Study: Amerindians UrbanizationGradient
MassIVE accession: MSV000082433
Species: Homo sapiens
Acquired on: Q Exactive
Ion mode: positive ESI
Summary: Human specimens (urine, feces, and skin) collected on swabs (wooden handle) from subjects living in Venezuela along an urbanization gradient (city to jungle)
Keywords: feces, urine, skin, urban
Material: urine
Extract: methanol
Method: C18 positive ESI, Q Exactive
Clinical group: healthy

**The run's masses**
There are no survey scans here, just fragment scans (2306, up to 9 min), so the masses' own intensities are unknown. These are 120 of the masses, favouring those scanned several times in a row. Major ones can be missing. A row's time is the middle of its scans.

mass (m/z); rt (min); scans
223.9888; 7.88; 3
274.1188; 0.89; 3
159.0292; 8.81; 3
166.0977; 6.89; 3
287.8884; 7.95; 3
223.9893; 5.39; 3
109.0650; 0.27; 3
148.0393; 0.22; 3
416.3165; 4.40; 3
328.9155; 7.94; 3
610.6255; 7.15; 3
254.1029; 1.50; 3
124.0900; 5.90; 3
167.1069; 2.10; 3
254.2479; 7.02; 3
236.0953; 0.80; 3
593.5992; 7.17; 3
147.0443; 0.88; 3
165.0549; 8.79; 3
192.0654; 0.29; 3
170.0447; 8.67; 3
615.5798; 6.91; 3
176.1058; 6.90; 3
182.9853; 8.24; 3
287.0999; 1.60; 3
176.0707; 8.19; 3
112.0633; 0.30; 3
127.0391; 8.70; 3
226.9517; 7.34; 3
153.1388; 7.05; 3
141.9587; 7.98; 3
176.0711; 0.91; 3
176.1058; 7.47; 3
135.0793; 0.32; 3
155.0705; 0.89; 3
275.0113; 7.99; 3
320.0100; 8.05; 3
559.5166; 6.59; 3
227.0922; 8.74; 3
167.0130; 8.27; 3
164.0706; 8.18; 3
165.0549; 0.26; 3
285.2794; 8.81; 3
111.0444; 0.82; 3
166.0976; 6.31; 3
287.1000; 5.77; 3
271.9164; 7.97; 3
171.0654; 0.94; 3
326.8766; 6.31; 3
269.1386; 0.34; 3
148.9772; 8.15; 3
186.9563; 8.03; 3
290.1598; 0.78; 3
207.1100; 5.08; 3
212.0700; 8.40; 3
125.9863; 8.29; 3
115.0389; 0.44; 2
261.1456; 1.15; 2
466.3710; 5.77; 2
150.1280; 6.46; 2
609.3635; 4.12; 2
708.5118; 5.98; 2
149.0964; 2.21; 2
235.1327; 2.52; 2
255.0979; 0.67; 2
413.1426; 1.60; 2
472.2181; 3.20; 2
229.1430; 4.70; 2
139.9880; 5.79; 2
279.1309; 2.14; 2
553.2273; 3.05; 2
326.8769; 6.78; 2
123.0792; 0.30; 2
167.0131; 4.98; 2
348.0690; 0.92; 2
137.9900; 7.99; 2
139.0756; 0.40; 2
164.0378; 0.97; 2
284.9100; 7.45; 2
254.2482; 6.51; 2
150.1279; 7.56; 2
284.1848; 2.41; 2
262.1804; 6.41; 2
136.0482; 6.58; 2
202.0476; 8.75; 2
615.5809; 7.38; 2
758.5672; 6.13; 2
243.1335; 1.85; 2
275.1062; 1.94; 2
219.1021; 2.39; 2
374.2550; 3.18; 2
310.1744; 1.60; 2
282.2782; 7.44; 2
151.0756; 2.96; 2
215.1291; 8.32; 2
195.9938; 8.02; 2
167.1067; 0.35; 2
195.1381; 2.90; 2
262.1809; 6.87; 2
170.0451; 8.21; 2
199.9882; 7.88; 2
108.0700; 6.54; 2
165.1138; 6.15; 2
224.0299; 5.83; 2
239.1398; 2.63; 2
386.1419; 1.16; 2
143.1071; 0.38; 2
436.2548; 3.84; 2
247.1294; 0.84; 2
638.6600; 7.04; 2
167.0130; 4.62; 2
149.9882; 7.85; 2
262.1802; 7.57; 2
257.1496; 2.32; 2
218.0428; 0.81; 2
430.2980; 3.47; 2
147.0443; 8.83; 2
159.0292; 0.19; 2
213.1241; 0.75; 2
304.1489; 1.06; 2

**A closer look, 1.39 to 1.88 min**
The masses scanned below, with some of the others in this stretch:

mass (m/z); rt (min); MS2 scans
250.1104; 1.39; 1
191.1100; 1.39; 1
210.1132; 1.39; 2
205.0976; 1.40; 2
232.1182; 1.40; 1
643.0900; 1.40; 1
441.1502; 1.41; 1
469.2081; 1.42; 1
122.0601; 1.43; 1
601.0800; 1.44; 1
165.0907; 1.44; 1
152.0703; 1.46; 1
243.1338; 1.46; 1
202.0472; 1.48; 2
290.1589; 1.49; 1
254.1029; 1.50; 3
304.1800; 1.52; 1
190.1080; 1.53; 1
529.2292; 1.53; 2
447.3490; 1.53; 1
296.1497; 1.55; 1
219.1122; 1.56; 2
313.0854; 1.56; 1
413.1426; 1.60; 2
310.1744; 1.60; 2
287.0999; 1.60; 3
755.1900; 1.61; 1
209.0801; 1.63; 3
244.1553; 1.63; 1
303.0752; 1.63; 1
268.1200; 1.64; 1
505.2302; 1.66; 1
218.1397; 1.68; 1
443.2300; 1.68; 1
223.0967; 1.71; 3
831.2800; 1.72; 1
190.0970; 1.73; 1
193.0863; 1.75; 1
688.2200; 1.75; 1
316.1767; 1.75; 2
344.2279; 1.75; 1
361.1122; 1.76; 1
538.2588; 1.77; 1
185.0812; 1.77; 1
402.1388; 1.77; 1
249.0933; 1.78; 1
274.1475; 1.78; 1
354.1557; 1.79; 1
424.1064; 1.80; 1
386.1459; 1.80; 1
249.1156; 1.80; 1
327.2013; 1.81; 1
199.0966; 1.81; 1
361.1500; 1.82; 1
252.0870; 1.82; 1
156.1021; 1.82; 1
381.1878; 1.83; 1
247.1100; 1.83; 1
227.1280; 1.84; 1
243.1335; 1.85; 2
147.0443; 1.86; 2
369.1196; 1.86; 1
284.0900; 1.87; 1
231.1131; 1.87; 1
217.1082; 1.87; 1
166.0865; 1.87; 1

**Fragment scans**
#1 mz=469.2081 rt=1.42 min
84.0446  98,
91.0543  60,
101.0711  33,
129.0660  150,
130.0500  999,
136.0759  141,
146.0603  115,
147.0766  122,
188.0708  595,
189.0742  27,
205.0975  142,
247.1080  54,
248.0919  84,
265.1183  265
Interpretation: Ion formula probably C24H29N4O6+. Confidence 0.76. Likely class: Carboxylic acids and derivatives.
Peaks:
- 265.1183 C13H17N2O4+
- 248.0919 C13H14NO4+
- 247.1080 C13H15N2O3+
- 205.0975 C11H13N2O2+
- 188.0708 C11H10NO2+
- 147.0766 C5H11N2O3+
- 146.0603 C9H8NO+
- 136.0759 C8H10NO+
- 130.0500 C5H8NO3+
- 129.0660 C5H9N2O2+
- 91.0543 C7H7+
- 84.0446 C4H6NO+

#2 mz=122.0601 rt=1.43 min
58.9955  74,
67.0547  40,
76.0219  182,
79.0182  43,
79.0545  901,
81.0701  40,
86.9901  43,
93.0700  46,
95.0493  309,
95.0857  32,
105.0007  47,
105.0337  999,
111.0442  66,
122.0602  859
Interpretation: The ion is C7H8NO+. Confidence 1.00. Likely class: Benzene and substituted derivatives.
Peaks:
- 122.0602 C7H8NO+ precursor
- 105.0337 C7H5O+ loss of NH3
- 95.0493 C6H7O+ loss of HCN
- 79.0545 C6H7+ loss of HNCO
- 79.0182 C5H3O+ loss of C2H5N
- 67.0547 C5H7+ loss of C2HNO

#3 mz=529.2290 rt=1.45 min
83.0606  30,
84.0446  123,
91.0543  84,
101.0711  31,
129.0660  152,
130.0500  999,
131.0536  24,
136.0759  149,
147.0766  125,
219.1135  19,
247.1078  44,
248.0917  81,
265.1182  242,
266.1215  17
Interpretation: The ion is C26H33N4O8+. Confidence 1.00. Likely class: Carboxylic acids and derivatives.
Peaks:
- 265.1182 C13H17N2O4+
- 248.0917 C13H14NO4+
- 247.1078 C13H15N2O3+
- 147.0766 C5H11N2O3+
- 136.0759 C8H10NO+
- 130.0500 C5H8NO3+
- 129.0660 C5H9N2O2+
- 91.0543 C7H7+
- 84.0446 C4H6NO+

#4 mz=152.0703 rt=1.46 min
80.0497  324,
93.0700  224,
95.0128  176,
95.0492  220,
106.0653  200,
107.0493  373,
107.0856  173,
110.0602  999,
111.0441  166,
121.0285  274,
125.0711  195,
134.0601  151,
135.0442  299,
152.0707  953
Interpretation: The ion is C8H10NO2+. Confidence 0.99.
Peaks:
- 152.0707 C8H10NO2+ precursor
- 135.0442 C8H7O2+ loss of NH3
- 134.0601 C8H8NO+ loss of H2O
- 121.0285 C7H5O2+ loss of CH5N
- 111.0441 C6H7O2+ loss of C2H3N
- 110.0602 C6H8NO+ loss of C2H2O
- 107.0493 C7H7O+ loss of CH3NO
- 106.0653 C7H8N+ loss of CH2O2
- 95.0492 C6H7O+ loss of C2H3NO
- 95.0128 C5H3O2+ loss of C3H7N
- 93.0700 C7H9+ loss of CHNO2
- 80.0497 C5H6N+ loss of C3H4O2

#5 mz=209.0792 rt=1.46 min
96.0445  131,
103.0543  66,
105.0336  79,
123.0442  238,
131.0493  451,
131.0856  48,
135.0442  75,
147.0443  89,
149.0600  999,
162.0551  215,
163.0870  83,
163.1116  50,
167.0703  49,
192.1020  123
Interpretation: The ion is C11H13O4+. Confidence 0.92.
Peaks:
- 167.0703 C9H11O3+ loss of C2H2O
- 149.0600 C9H9O2+ loss of C2H4O2
- 147.0443 C9H7O2+ loss of C2H6O2
- 135.0442 C8H7O2+ loss of C3H6O2
- 131.0856 C10H11+ loss of CH2O4
- 131.0493 C9H7O+ loss of C2H6O3
- 123.0442 C7H7O2+ loss of C4H6O2
- 105.0336 C7H5O+ loss of C4H8O3
- 103.0543 C8H7+ loss of C3H6O4

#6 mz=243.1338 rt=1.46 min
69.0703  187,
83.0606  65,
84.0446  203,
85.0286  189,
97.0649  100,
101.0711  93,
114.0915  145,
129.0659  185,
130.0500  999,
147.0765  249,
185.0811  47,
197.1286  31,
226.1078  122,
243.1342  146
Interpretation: Likely formula C11H18N2O4 ([M+H]+, ion C11H19N2O4+). Confidence 0.74. Likely class: Carboxylic acids and derivatives.
Peaks:
- 243.1342 C11H19N2O4+ precursor
- 226.1078 C11H16NO4+ loss of NH3
- 185.0811 C9H13O4+ loss of C2H6N2
- 147.0765 C5H11N2O3+ loss of C6H8O
- 130.0500 C5H8NO3+ loss of C6H11NO
- 129.0659 C5H9N2O2+ loss of C6H10O2
- 114.0915 C6H12NO+ loss of C5H7NO3
- 101.0711 C4H9N2O+ loss of C7H10O3
- 97.0649 C6H9O+ loss of C5H10N2O3
- 85.0286 C4H5O2+ loss of C7H14N2O2
- 84.0446 C4H6NO+ loss of C7H13NO3
- 83.0606 C4H7N2+ loss of C7H12O4
- 69.0703 C5H9+ loss of C6H10N2O4

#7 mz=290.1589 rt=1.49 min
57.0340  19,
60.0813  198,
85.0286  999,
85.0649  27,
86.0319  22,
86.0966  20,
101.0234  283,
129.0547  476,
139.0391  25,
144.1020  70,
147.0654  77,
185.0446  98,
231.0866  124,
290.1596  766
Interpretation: [M+H]+ of CAR 6:1;O2, C13H23NO6 (rule-based lipid annotation).
Peaks:
- 290.1596 C13H24NO6+ precursor
- 231.0866 C10H15O6+ loss of C3H9N
- 147.0654 C6H11O4+ loss of C7H13NO2
- 144.1020 C7H14NO2+ loss of C6H10O4
- 129.0547 C6H9O3+ loss of C7H15NO3
- 101.0234 C4H5O3+ loss of C9H19NO3
- 85.0286 C4H5O2+
- 60.0813 C3H10N+

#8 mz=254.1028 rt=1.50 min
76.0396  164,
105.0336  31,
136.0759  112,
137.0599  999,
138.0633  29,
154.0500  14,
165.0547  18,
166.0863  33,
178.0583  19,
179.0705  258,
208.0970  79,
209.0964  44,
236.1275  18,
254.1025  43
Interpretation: Likely formula C12H15NO5 ([M+H]+, ion C12H16NO5+). Confidence 0.98. Likely class: Carboxylic acids and derivatives.
Peaks:
- 254.1025 C12H16NO5+ precursor
- 208.0970 C11H14NO3+ loss of CH2O2
- 179.0705 C10H11O3+ loss of C2H5NO2
- 137.0599 C8H9O2+ loss of C4H7NO3
- 136.0759 C8H10NO+ loss of C4H6O4
- 76.0396 C2H6NO2+ loss of C10H10O3

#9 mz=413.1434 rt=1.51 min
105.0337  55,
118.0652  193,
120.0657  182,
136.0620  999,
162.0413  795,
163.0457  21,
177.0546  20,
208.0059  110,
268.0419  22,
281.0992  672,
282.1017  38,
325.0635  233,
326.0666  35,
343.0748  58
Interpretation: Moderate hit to N6-Threonylcarbamoyladenosine, CC(O)C(NC(=O)Nc1ncnc2c1ncn2C1OC(CO)C(O)C1O)C(=O)O; C15H20N6O8 as [M+H]+. The formula is firmer than the structure. (Purine nucleosides).
Peaks:
- 281.0992 C10H13N6O4+ loss of C5H8O4
- 162.0413 C6H4N5O+
- 136.0620 C5H6N5+
- 120.0657 C4H10NO3+

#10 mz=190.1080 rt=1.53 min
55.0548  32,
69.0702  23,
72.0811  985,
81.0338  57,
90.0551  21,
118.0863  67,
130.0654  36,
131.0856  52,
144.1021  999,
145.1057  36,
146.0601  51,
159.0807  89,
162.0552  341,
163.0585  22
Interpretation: The ion is C8H16NO4+. Confidence 1.00. Likely class: Carboxylic acids and derivatives.
Peaks:
- 144.1021 C7H14NO2+ loss of CH2O2
- 118.0863 C5H12NO2+ loss of C3H4O2
- 81.0338 C5H5O+
- 72.0811 C4H10N+ loss of C4H6O4

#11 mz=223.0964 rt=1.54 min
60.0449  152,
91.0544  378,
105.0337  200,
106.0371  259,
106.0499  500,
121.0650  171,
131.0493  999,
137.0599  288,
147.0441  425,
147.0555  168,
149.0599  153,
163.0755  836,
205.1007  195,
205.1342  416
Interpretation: The ion is C12H15O4+. Possibly formed in the source. Confidence 0.98.
Peaks:
- 163.0755 C10H11O2+ loss of C2H4O2
- 149.0599 C9H9O2+ loss of C3H6O2
- 147.0441 C9H7O2+ loss of C3H8O2
- 137.0599 C8H9O2+ loss of C4H6O2
- 131.0493 C9H7O+ loss of C3H8O3
- 121.0650 C8H9O+ loss of C4H6O3
- 105.0337 C7H5O+ loss of C5H10O3
- 91.0544 C7H7+ loss of C5H8O4

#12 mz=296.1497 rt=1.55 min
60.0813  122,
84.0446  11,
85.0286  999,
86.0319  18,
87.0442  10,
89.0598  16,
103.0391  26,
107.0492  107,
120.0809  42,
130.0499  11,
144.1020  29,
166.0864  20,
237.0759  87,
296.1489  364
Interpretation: The ion is C15H22NO5+. Confidence 1.00. Likely class: Fatty Acyls.
Peaks:
- 296.1489 C15H22NO5+ precursor
- 237.0759 C12H13O5+ loss of C3H9N
- 120.0809 C8H10N+ loss of C7H12O5
- 107.0492 C7H7O+ loss of C8H15NO4
- 85.0286 C4H5O2+
- 60.0813 C3H10N+

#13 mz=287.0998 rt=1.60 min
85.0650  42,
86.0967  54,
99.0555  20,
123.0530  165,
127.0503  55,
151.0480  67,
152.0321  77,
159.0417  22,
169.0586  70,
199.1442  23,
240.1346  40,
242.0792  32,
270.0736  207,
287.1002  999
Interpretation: Best structure, with high confidence: Phenylacetylglutamine, NC(=O)CCC(NC(=O)Cc1ccccc1)C(=O)O (C13H16N2O4, [M+Na]+). Confidence 0.92. Likely class: Carboxylic acids and derivatives.
Possible structures for C13H16N2O4 [M+Na]+ (probability):
- 0.92 Phenylacetylglutamine, NC(=O)CCC(NC(=O)Cc1ccccc1)C(=O)O
- 0.08 none of these
Peaks:
- 287.1002 C13H16N2NaO4+ precursor
- 270.0736 C13H13NNaO4+ loss of NH3
- 242.0792 C12H13NNaO3+ loss of CH3NO
- 169.0586 C5H10N2NaO3+ loss of C8H6O
- 159.0417 C8H8NaO2+ loss of C5H8N2O2
- 152.0321 C5H7NNaO3+ loss of C8H9NO
- 151.0480 C5H8N2NaO2+ loss of C8H8O2
- 127.0503 C5H7N2O2+ loss of C8H9NaO2
- 123.0530 C4H8N2NaO+ loss of C9H8O3
- 99.0555 C4H7N2O+ loss of C9H9NaO3
- 86.0967 C5H12N+
- 85.0650 C5H9O+

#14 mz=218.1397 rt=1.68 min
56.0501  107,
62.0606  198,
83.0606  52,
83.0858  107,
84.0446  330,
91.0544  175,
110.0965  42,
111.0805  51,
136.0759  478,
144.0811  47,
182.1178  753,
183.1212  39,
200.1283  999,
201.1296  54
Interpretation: The ion is C10H20NO4+. Confidence 1.00.
Peaks:
- 200.1283 C10H18NO3+ loss of H2O
- 182.1178 C10H16NO2+ loss of 2 H2O
- 136.0759 C8H10NO+
- 111.0805 C7H11O+ loss of C3H9NO3
- 110.0965 C7H12N+ loss of C3H8O4
- 91.0544 C7H7+
- 84.0446 C4H6NO+ loss of C6H14O3
- 83.0858 C6H11+ loss of C4H9NO4
- 62.0606 C2H8NO+ loss of C8H12O3
- 56.0501 C3H6N+ loss of C7H14O4

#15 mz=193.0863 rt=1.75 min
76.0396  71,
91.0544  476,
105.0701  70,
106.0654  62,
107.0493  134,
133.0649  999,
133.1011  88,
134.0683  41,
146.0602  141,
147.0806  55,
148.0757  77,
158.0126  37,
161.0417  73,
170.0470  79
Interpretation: The ion is C11H13O3+. Confidence 1.00.
Peaks:
- 147.0806 C10H11O+ loss of CH2O2
- 133.0649 C9H9O+ loss of C2H4O2
- 107.0493 C7H7O+ loss of C4H6O2
- 105.0701 C8H9+ loss of C3H4O3
- 91.0544 C7H7+ loss of C4H6O3

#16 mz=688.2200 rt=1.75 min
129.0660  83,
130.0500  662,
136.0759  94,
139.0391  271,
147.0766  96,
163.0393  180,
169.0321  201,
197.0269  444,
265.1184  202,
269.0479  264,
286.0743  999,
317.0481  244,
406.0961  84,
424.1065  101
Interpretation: Fragments with one fitting formula: 147.0766 C5H11N2O3+, 139.0391 C7H7O3+, 136.0759 C8H10NO+, 130.0500 C5H8NO3+, 129.0660 C5H9N2O2+.

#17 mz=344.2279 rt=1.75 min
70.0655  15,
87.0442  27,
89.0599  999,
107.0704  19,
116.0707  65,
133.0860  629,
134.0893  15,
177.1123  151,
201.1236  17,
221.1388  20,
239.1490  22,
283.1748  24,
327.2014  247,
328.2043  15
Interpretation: Best structure, with high confidence: heptaethylene glycol, OCCOCCOCCOCCOCCOCCOCCO (C14H30O8, [M+NH4]+). Confidence 0.96. Likely class: Organooxygen compounds.
Possible structures for C14H30O8 [M+NH4]+ (probability):
- 0.96 heptaethylene glycol, OCCOCCOCCOCCOCCOCCOCCO
- 0.04 none of these
Peaks:
- 327.2014 C14H31O8+ loss of NH3
- 177.1123 C8H17O4+ (piece *CCOCCOCCOCCO)
- 133.0860 C6H13O3+ (piece *CCOCCOCCO)
- 89.0599 C4H9O2+ (piece *CCOCCO)

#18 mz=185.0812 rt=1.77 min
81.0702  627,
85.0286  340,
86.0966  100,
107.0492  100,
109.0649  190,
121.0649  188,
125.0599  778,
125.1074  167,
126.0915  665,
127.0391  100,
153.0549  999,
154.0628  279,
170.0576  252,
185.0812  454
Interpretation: The ion is C9H13O4+. Confidence 1.00.
Peaks:
- 185.0812 C9H13O4+ precursor
- 170.0576 C8H10O4+•
- 154.0628 C8H10O3+•
- 153.0549 C8H9O3+ loss of CH4O
- 127.0391 C6H7O3+ loss of C3H6O
- 125.0599 C7H9O2+ loss of C2H4O2
- 121.0649 C8H9O+ loss of CH2O2 + H2O
- 109.0649 C7H9O+ loss of C2H4O3
- 107.0492 C7H7O+ loss of C2H6O3
- 85.0286 C4H5O2+ loss of C5H8O2
- 81.0702 C6H9+ loss of C3H4O4

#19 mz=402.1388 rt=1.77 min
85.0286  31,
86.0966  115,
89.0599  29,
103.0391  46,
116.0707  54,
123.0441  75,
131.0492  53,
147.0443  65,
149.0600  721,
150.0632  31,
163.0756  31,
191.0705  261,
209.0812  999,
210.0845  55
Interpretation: Likely formula C17H20O10 ([M+NH4]+, ion C17H24NO10+). Confidence 0.97.
Peaks:
- 209.0812 C11H13O4+ loss of C6H11NO6
- 191.0705 C11H11O3+
- 149.0600 C9H9O2+
- 147.0443 C9H7O2+
- 131.0492 C9H7O+
- 123.0441 C7H7O2+
- 103.0391 C4H7O3+

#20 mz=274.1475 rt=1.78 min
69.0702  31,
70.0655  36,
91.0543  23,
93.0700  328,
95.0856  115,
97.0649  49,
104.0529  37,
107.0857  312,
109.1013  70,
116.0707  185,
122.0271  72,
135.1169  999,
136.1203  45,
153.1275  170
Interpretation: Likely formula C13H23NO3S ([M+H]+, ion C13H24NO3S+). Confidence 0.79.
Possible structures for C13H23NO3S [M+H]+ (probability):
- 0.06 CC1(O)CC2C(CC1SCC(N)C(=O)O)C2(C)C
- 0.05 CC1CCC(C(C)(C)SCC(N)C(=O)O)C(=O)C1
- 0.89 none of these
Peaks:
- 153.1275 C10H17O+ loss of C3H7NO2S
- 135.1169 C10H15+ loss of C3H9NO3S
- 122.0271 C3H8NO2S+ loss of C10H16O
- 116.0707 C5H10NO2+ loss of C8H14OS
- 109.1013 C8H13+ loss of C5H11NO3S
- 107.0857 C8H11+ loss of C5H13NO3S
- 97.0649 C6H9O+ loss of C7H15NO2S
- 95.0856 C7H11+ loss of C6H13NO3S
- 93.0700 C7H9+ loss of C6H15NO3S

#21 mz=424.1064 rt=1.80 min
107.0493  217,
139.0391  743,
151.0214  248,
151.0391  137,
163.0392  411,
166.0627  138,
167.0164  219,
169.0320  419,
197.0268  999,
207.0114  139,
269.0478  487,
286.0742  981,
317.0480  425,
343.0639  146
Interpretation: Likely formula C19H21NO8S ([M+H]+, ion C19H22NO8S+). Confidence 0.93.
Peaks:
- 343.0639 C18H15O5S+
- 317.0480 C16H13O5S+ loss of C3H9NO3
- 286.0742 C12H16NO5S+ loss of C7H6O3
- 269.0478 C12H13O5S+ loss of C7H9NO3
- 207.0114 C10H7O3S+
- 197.0268 C9H9O3S+
- 169.0320 C8H9O2S+
- 167.0164 C8H7O2S+
- 166.0627 C9H10O3+•
- 163.0392 C9H7O3+
- 151.0391 C8H7O3+
- 151.0214 C8H7OS+
- 139.0391 C7H7O3+
- 107.0493 C7H7O+

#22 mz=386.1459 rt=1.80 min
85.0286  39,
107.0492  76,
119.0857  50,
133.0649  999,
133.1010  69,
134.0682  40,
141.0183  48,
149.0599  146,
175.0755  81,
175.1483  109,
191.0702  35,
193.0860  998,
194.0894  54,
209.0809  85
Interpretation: Likely formula C17H20O9 ([M+NH4]+, ion C17H24NO9+). Confidence 0.94.
Peaks:
- 209.0809 C11H13O4+ loss of C6H11NO5
- 193.0860 C11H13O3+ loss of C6H11NO6
- 175.1483 C13H19+
- 175.0755 C11H11O2+
- 149.0599 C9H9O2+
- 141.0183 C6H5O4+
- 133.1010 C10H13+
- 133.0649 C9H9O+
- 119.0857 C9H11+
- 107.0492 C7H7O+

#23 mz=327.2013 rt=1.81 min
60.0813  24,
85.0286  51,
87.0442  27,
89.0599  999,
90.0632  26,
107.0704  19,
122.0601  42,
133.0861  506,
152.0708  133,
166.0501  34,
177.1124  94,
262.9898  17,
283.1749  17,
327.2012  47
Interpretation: Appears at about the same time as scan 17, and the two masses fit one molecule, C14H30O8, as [M+NH4]+ there and [M+H]+ here. [M+H]+ of C14H30O8, probably heptaethylene glycol, OCCOCCOCCOCCOCCOCCOCCO. Confidence 0.78. Likely class: Organooxygen compounds.
Possible structures for C14H30O8 [M+H]+ (probability):
- 0.78 heptaethylene glycol, OCCOCCOCCOCCOCCOCCOCCO
- 0.22 none of these
Peaks:
- 327.2012 C14H31O8+ precursor
- 177.1124 C8H17O4+ (piece *CCOCCOCCOCCO)
- 133.0861 C6H13O3+ (piece *CCOCCOCCO)
- 89.0599 C4H9O2+ (piece *CCOCCO)
- 85.0286 C4H5O2+

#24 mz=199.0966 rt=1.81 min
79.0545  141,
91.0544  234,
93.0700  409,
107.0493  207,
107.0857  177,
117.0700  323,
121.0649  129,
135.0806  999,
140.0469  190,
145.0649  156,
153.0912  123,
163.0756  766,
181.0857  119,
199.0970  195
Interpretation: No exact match. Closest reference: Alyxialactone, CC1C(O)CC2C(CO)C(=O)OCC12 ([M+H]+ 201.1121), shifted by -2.0157 (-H2). (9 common, 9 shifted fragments) Likely C10H14O4, observed as [M+H]+. The formula is firmer than the structure.
Peaks:
- 199.0970 C10H15O4+ precursor
- 181.0857 C10H13O3+ loss of H2O
- 163.0756 C10H11O2+ loss of 2 H2O
- 153.0912 C9H13O2+ loss of CH2O2
- 145.0649 C10H9O+ loss of 3 H2O
- 135.0806 C9H11O+ loss of CH2O2 + H2O
- 121.0649 C8H9O+ loss of C2H6O3
- 117.0700 C9H9+
- 107.0857 C8H11+ loss of C2H4O4
- 107.0493 C7H7O+ loss of C3H8O3
- 93.0700 C7H9+ loss of C3H6O4
- 91.0544 C7H7+ loss of C3H8O4
- 79.0545 C6H7+ loss of C4H8O4

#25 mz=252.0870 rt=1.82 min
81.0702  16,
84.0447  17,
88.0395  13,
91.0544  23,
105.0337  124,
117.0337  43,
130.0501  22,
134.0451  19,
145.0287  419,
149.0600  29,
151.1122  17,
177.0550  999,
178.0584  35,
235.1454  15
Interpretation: The ion is C12H14NO5+. Confidence 1.00.
Peaks:
- 177.0550 C10H9O3+ loss of C2H5NO2
- 145.0287 C9H5O2+ loss of C3H9NO3
- 117.0337 C8H5O+ loss of C4H9NO4
- 105.0337 C7H5O+ loss of C5H9NO4

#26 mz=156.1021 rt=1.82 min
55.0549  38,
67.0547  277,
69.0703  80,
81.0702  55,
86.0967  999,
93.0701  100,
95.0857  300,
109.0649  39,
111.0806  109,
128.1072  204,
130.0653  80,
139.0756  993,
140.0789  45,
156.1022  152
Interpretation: The ion is C8H14NO2+. Confidence 1.00.
Peaks:
- 156.1022 C8H14NO2+ precursor
- 139.0756 C8H11O2+ loss of NH3
- 111.0806 C7H11O+ loss of CH3NO
- 95.0857 C7H11+ loss of CH3NO2
- 93.0701 C7H9+ loss of CH5NO2
- 81.0702 C6H9+ loss of C2H5NO2
- 69.0703 C5H9+ loss of C3H5NO2
- 67.0547 C5H7+ loss of C3H7NO2

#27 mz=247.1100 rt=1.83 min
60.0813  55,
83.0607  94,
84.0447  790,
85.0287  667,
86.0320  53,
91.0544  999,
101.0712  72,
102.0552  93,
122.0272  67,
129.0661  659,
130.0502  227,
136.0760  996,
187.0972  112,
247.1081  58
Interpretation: Likely formula C13H14N2O3 ([M+H]+, ion C13H15N2O3+). Confidence 0.92.
Possible structures (probability):
- 0.08 Phenylacetylglutamine, NC(=O)CCC(NC(=O)Cc1ccccc1)C(=O)O as [M+H-H2O]+
- 0.05 Antineoplaston A10, O=C1CCC(NC(=O)Cc2ccccc2)C(=O)N1 as [M+H]+
- 0.87 none of these
Peaks:
- 247.1081 C13H15N2O3+ precursor
- 136.0760 C8H10NO+ loss of C5H5NO2
- 130.0502 C5H8NO3+ loss of C8H7N
- 129.0661 C5H9N2O2+ loss of C8H6O
- 102.0552 C4H8NO2+ loss of C9H7NO
- 101.0712 C4H9N2O+ loss of C9H6O2
- 91.0544 C7H7+ loss of C6H8N2O3
- 85.0287 C4H5O2+ loss of C9H10N2O
- 84.0447 C4H6NO+ loss of C9H9NO2
- 83.0607 C4H7N2+ loss of C9H8O3
- 60.0813 C3H10N+ loss of C10H5NO3

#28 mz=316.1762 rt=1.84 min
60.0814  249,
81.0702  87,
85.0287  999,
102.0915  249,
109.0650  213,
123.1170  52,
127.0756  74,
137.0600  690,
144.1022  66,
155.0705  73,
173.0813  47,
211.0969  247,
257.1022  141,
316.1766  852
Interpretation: Lipid: CAR 8:2;O2 (C15H25NO6, [M+H]+).
Peaks:
- 316.1766 C15H26NO6+ precursor
- 257.1022 C12H17O6+ loss of C3H9N
- 211.0969 C11H15O4+ loss of C4H11NO2
- 173.0813 C8H13O4+ loss of C7H13NO2
- 155.0705 C8H11O3+ loss of C7H15NO3
- 144.1022 C7H14NO2+ loss of C8H12O4
- 137.0600 C8H9O2+ loss of C7H17NO4
- 127.0756 C7H11O2+ loss of C8H15NO4
- 123.1170 C9H15+ loss of C6H11NO6
- 109.0650 C7H9O+
- 102.0915 C5H12NO+
- 85.0287 C4H5O2+
- 81.0702 C6H9+
- 60.0814 C3H10N+

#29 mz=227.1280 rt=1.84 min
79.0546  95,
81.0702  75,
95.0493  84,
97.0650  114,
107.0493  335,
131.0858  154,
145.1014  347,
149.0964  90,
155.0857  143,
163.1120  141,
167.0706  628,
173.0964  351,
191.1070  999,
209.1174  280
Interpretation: The ion is C12H19O4+. Confidence 1.00.
Peaks:
- 209.1174 C12H17O3+ loss of H2O
- 191.1070 C12H15O2+ loss of 2 H2O
- 173.0964 C12H13O+ loss of 3 H2O
- 167.0706 C9H11O3+ loss of C3H8O
- 163.1120 C11H15O+ loss of CH2O2 + H2O
- 155.0857 C12H11+
- 149.0964 C10H13O+ loss of C2H6O3
- 145.1014 C11H13+
- 131.0858 C10H11+
- 107.0493 C7H7O+ loss of C5H12O3
- 97.0650 C6H9O+ loss of C6H10O3
- 95.0493 C6H7O+ loss of C6H12O3
- 81.0702 C6H9+ loss of C6H10O4
- 79.0546 C6H7+ loss of C6H12O4

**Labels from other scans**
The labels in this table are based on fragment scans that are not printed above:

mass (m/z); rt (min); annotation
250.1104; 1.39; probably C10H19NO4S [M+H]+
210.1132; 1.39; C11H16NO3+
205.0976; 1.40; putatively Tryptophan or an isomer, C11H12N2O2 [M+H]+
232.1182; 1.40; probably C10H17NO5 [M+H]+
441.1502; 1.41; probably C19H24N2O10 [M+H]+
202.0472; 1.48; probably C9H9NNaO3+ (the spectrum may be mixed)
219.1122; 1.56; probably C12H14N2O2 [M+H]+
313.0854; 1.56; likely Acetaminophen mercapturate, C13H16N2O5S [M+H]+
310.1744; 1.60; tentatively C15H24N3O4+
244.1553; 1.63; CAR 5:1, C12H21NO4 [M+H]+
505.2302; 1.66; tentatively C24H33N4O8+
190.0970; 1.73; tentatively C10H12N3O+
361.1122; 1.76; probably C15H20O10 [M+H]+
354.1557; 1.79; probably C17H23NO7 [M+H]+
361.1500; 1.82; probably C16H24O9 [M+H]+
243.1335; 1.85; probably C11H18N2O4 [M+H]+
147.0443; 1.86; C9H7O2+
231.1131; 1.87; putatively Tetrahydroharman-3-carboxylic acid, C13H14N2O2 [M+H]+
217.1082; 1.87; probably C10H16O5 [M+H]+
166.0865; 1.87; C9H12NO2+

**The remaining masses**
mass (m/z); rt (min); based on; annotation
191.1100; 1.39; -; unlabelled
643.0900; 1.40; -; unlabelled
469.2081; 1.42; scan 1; tentatively C24H29N4O6+
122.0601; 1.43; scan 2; C7H8NO+
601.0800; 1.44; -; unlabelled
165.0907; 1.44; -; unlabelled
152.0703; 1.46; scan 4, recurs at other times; C8H10NO2+ (perhaps background, or a peak's tail)
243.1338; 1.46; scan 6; probably C11H18N2O4 [M+H]+
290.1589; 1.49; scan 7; CAR 6:1;O2, C13H23NO6 [M+H]+
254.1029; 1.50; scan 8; probably C12H15NO5 [M+H]+
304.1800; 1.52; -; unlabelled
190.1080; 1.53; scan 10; C8H16NO4+
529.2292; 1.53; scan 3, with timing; probably [2M+H]+ of the molecule that gives 287.0999 (Phenylacetylglutamine)
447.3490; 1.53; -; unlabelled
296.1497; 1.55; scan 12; C15H22NO5+
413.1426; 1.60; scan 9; tentatively N6-Threonylcarbamoyladenosine or an isomer, C15H20N6O8 [M+H]+
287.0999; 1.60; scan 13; Phenylacetylglutamine, C13H16N2O4 [M+Na]+
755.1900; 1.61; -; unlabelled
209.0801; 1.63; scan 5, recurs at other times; C11H13O4+ (perhaps background, or a peak's tail)
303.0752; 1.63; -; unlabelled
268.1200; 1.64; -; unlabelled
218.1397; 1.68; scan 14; C10H20NO4+
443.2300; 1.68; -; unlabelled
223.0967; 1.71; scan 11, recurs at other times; C12H15O4+ (perhaps background, or a peak's tail)
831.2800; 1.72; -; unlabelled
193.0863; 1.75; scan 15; C11H13O3+
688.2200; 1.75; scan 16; unlabelled
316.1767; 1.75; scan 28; CAR 8:2;O2, C15H25NO6 [M+H]+
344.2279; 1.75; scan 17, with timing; probably [M+NH4]+ of the molecule that gives 327.2013 (likely heptaethylene glycol), usually a lab contaminant
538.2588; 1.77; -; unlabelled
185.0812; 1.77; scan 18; C9H13O4+
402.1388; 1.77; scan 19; probably C17H20O10 [M+NH4]+
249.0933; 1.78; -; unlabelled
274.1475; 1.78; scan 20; probably C13H23NO3S [M+H]+
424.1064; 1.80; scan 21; probably C19H21NO8S [M+H]+
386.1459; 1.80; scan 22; probably C17H20O9 [M+NH4]+
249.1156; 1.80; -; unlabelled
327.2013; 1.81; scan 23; likely heptaethylene glycol, C14H30O8 [M+H]+, usually a lab contaminant
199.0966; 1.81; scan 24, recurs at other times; probably C10H14O4 [M+H]+ (perhaps background, or a peak's tail)
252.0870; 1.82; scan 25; C12H14NO5+
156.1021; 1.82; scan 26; C8H14NO2+
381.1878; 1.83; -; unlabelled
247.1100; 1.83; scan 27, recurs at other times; probably C13H14N2O3 [M+H]+ (perhaps background, or a peak's tail)
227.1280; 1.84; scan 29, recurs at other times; C12H19O4+ (perhaps background, or a peak's tail)
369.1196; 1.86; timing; probably [M+H]+ of the molecule that gives 386.1459 (C17H20O9)
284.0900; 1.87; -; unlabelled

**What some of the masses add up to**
- At 1.60 min, 2 masses probably come from one molecule, Phenylacetylglutamine (C13H16N2O4): 287.0999 [M+Na]+ and 529.2292 [2M+H]+.
- At 1.80 min, 2 masses probably come from one molecule, C17H20O9: 386.1459 [M+NH4]+ and 369.1196 [M+H]+.
- At 1.81 min, 2 masses probably come from one molecule, likely heptaethylene glycol (C14H30O8), usually a lab contaminant: 327.2013 [M+H]+ and 344.2279 [M+NH4]+.